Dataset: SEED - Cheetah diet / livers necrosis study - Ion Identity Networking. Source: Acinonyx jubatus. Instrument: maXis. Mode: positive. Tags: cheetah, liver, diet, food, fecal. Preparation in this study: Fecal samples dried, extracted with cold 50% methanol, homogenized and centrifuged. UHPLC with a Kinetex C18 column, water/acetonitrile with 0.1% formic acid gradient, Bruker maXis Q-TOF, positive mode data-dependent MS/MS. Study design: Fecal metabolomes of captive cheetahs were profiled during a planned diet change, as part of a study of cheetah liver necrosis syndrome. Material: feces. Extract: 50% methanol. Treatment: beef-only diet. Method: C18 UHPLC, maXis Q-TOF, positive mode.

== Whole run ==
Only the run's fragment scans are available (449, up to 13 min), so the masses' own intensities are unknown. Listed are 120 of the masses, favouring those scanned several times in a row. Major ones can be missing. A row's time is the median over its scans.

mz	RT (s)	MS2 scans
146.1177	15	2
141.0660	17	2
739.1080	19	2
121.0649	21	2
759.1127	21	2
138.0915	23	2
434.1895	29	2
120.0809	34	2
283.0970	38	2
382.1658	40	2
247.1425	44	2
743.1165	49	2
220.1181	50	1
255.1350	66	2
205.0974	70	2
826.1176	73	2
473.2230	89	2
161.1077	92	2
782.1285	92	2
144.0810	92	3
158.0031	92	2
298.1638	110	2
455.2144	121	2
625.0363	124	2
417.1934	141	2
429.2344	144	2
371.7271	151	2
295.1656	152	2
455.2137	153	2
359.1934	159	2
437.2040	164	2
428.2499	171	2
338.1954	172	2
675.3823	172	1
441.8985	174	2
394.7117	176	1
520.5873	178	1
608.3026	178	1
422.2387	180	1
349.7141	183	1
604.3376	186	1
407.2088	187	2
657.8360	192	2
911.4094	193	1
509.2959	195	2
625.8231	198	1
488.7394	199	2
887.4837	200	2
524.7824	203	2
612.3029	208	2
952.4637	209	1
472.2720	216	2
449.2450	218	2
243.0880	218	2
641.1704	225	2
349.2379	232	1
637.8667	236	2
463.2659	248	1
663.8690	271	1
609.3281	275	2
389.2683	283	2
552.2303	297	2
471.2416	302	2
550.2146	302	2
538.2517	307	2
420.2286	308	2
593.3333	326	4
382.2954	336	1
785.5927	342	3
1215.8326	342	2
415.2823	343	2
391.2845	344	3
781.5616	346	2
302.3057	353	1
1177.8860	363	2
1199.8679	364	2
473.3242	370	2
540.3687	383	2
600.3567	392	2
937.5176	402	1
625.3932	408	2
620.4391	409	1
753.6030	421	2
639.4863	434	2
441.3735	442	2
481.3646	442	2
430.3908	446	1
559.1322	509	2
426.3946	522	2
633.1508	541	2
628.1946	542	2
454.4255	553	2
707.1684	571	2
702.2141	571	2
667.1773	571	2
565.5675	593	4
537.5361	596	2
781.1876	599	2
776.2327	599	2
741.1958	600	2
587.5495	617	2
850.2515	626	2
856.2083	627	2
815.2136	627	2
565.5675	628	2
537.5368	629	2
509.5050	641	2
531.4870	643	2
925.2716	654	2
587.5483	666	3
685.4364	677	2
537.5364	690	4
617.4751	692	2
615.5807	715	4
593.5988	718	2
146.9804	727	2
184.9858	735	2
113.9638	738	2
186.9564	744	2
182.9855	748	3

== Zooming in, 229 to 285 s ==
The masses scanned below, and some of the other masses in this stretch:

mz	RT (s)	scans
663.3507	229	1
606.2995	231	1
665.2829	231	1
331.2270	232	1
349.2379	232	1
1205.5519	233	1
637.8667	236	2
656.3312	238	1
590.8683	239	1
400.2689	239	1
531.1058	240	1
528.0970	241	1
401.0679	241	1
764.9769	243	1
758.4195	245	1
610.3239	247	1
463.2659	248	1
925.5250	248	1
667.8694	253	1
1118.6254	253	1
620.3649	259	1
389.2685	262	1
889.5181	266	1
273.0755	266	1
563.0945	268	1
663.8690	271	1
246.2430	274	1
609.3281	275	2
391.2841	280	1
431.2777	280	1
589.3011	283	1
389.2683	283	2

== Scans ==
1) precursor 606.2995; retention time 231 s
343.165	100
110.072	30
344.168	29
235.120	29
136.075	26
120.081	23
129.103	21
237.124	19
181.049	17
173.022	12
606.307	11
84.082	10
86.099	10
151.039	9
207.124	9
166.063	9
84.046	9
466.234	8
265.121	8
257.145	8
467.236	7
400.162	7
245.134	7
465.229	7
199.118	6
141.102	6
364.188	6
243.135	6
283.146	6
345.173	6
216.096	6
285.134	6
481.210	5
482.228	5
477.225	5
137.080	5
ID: Fragments with one fitting formula: 141.102 C7H13N2O+, 129.103 C6H13N2O+, 120.081 C8H10N+. Often a marker: 120.081 (phenylalanine immonium); isomers are possible.

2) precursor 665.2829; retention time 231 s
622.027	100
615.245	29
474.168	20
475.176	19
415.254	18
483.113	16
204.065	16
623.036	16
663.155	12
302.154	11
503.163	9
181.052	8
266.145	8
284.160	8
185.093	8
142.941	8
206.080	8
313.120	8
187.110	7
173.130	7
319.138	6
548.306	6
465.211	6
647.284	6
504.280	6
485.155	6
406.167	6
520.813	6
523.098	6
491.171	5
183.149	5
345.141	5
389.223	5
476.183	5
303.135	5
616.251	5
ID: Best ion formula, uncertain: C34H41N4O10+. This scan alone may not settle the call.

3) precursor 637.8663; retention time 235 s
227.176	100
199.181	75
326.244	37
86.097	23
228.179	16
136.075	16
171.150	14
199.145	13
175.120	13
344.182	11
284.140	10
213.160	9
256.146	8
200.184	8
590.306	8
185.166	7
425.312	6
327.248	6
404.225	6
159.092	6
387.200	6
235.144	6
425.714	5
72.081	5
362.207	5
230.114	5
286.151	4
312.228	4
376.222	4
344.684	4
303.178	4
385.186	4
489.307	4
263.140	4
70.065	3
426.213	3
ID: Fragments with one fitting formula: 171.150 C9H19N2O+, 159.092 C10H11N2+, 86.097 C5H12N+. Often a marker: 86.097 (leucine or isoleucine immonium); isomers are possible.

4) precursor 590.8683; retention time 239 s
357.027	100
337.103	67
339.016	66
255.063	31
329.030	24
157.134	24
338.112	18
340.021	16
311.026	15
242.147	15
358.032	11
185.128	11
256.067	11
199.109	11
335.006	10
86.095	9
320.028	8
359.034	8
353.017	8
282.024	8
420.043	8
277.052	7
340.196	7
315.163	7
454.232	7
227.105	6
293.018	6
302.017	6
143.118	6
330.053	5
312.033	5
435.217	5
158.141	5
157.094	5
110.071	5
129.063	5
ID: Fragments with one fitting formula: 157.134 C8H17N2O+, 143.118 C7H15N2O+.

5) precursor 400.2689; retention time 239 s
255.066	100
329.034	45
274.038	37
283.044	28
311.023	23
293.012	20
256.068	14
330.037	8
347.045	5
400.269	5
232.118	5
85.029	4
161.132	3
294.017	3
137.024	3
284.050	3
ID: Best ion formula, uncertain: C21H38NO6+. This scan alone may not settle the call. Some main peaks are unassigned, so the spectrum may be mixed.

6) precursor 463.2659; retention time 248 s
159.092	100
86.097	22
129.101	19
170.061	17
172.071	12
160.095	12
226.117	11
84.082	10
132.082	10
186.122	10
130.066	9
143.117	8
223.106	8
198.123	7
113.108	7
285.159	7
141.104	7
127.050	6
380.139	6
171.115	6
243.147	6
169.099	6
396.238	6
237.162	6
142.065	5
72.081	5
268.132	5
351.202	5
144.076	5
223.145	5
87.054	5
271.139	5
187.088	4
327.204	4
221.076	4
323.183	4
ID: Fragments with one fitting formula: 159.092 C10H11N2+, 130.066 C9H8N+, 127.050 C5H7N2O2+, 86.097 C5H12N+, 72.081 C4H10N+. Often a marker: 159.092 (tryptophan immonium), 86.097 (leucine or isoleucine immonium); isomers are possible.

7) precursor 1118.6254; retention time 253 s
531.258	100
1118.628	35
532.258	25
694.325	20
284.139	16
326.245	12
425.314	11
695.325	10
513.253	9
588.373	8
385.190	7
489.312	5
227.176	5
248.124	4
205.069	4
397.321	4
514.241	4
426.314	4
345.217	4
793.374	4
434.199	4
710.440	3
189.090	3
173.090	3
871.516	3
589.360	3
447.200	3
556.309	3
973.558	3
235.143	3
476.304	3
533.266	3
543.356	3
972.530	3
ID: Best ion formula, uncertain: C56H84N11O13+. Some main peaks are unassigned, so the spectrum may be mixed.

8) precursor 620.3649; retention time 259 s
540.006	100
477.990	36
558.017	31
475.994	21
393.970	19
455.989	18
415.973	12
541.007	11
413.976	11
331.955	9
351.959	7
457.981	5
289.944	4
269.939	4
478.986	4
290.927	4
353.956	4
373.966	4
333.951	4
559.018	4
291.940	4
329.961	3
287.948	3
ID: The ion is C31H50N5O8+. This scan alone may not settle the call. Some main peaks are unassigned, so the spectrum may be mixed.

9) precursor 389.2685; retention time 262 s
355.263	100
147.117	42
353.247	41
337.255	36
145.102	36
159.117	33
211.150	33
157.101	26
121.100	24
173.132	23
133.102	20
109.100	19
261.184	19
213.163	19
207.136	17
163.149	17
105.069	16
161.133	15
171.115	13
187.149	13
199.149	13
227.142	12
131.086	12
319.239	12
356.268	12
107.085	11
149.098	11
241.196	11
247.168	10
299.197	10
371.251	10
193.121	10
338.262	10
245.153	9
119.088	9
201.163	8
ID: The ion is C24H37O4+. Estimated probability 1.00. Class: Steroids and steroid derivatives.
Fragment ions:
m/z 105.069 C8H9+
m/z 107.085 C8H11+
m/z 131.086 C10H11+
m/z 133.102 C10H13+
m/z 145.102 C11H13+
m/z 147.117 C11H15+
m/z 157.101 C12H13+
m/z 159.117 C12H15+
m/z 161.133 C12H17+
m/z 163.149 C12H19+
m/z 173.132 C13H17+
m/z 187.149 C14H19+
m/z 199.149 C15H19+
m/z 213.163 C16H21+
m/z 241.196 C18H25+
m/z 245.153 C16H21O2+
m/z 261.184 C17H25O2+
m/z 353.247 C24H33O2+ (2 H2O lost)

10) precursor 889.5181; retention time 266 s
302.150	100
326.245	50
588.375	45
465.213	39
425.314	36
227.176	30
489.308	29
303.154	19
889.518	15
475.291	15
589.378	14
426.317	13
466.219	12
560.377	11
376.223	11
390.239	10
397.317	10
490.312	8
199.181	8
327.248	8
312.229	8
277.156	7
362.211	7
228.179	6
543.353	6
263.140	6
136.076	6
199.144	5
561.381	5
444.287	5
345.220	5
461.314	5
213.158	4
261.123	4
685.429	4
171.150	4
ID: [M+H]+ of C47H68N8O9; a weak lead is CC(C)CC(N)C(=O)NC(CC(C)C)C(=O)NC(C(=O)NC(C(=O)NC(Cc1ccc(O)cc1)C(=O)N1CCCC1C(=O)NC(Cc1c[nH]c2ccccc12)C(=O)O)C(C)C)C(C)C or something close to it. Estimated probability 0.67. Class: Polypeptides.
Fragment ions:
m/z 136.076 C8H10NO+
m/z 199.144 C10H19N2O2+
m/z 199.181 C11H23N2O+
m/z 227.176 C12H23N2O2+
m/z 261.123 C14H17N2O3+
m/z 277.156 C15H21N2O3+
m/z 302.150 C16H20N3O3+
m/z 312.229 C16H30N3O3+
m/z 345.220 C9H29N8O6+
m/z 362.211 C24H28NO2+
m/z 376.223 C20H30N3O4+
m/z 397.317 C21H41N4O3+
m/z 889.518 precursor

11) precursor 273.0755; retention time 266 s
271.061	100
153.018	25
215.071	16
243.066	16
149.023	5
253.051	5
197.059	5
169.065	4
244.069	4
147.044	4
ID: Likely formula C15H12O5 ([M+H]+, ion C15H13O5+).

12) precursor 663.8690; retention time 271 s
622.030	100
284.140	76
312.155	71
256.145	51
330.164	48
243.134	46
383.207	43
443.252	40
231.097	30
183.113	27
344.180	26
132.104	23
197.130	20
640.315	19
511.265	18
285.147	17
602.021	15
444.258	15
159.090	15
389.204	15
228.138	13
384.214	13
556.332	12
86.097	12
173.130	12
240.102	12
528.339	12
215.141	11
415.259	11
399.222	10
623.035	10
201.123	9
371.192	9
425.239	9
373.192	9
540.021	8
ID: Not annotated.

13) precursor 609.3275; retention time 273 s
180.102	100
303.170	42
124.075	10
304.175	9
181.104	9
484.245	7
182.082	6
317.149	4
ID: Likely formula C33H44N4O7 ([M+H]+, ion C33H45N4O7+). Estimated probability 0.87. Class: Tetrapyrroles and derivatives.
Fragment ions:
m/z 124.075 C7H10NO+
m/z 180.102 C10H14NO2+
m/z 182.082 C9H12NO3+
m/z 303.170 C17H23N2O3+
m/z 317.149 C17H21N2O4+
m/z 484.245 C26H34N3O6+

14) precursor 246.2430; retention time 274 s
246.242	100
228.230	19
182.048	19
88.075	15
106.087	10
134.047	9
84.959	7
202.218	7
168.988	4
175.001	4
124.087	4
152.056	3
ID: The ion is C14H32NO2+. This scan alone may not settle the call.

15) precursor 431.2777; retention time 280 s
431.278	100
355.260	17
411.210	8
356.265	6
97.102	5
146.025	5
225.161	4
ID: Best ion formula, uncertain: C24H40NaO5+.

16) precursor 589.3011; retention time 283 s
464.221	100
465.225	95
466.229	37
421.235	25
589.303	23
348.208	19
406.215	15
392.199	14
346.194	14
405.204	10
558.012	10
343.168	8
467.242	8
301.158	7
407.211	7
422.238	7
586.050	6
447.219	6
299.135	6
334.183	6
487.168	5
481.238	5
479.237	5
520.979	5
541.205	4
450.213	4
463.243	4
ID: Likely formula C33H40N4O6 ([M+H]+, ion C33H41N4O6+). Estimated probability 0.85. Class: Tetrapyrroles and derivatives.
Fragment ions:
m/z 299.135 C12H19N4O5+
m/z 346.194 C24H26O2+•
m/z 348.208 C22H26N3O+
m/z 405.204 C21H29N2O6+
m/z 407.211 C28H27N2O+
m/z 421.235 C22H33N2O6+
m/z 447.219 C28H31O5+
m/z 464.221 C28H32O6+•
m/z 465.225 C26H31N3O5+•
m/z 589.303 precursor
Chance of each structure for C33H40N4O6 [M+H]+:
CC=C1C(=CC2=NC(=Cc3[nH]c(CC4NC(=O)C(CC)=C4C)c(C)c3CCC(=O)O)C(CCC(=O)O)=C2C)NC(=O)C1C (in silico): 0.13
something else: 0.87

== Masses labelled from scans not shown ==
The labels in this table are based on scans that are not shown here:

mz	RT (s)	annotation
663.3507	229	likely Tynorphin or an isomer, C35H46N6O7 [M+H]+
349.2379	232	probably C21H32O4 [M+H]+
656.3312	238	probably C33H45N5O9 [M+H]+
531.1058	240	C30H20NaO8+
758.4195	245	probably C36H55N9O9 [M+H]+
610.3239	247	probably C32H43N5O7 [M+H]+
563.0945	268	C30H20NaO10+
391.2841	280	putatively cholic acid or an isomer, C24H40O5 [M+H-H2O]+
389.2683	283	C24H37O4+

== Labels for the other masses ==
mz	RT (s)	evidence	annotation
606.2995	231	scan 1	no label
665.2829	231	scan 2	tentatively C34H41N4O10+
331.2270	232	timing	probably [M+H-H2O]+ of the molecule that gives 349.2379 (C21H32O4)
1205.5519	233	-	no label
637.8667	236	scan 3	no label
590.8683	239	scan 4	no label
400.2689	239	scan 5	tentatively C21H38NO6+ (the spectrum may be mixed)
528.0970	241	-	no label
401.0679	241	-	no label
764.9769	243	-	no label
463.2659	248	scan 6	no label
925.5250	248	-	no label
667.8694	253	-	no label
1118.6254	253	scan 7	tentatively C56H84N11O13+ (the spectrum may be mixed)
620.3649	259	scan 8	probably C31H50N5O8+ (the spectrum may be mixed)
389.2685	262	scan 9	C24H37O4+
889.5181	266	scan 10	tentatively CC(C)CC(N)C(=O)NC(CC(C)C)C(=O)NC(C(=O)NC(C(=O)NC(Cc1ccc(O)cc1)C(=O)N1CCCC1C(=O)NC(Cc1c[nH]c2ccccc12)C(=O)O)C(C)C)C(C)C or an isomer, C47H68N8O9 [M+H]+
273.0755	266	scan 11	probably C15H12O5 [M+H]+
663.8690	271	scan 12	no label
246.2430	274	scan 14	probably C14H32NO2+
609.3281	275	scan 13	probably C33H44N4O7 [M+H]+
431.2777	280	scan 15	tentatively C24H40NaO5+
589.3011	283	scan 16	probably C33H40N4O6 [M+H]+

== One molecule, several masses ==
- At 232 s, 2 masses probably come from one molecule, C21H32O4: 349.2379 [M+H]+ and 331.2270 [M+H-H2O]+.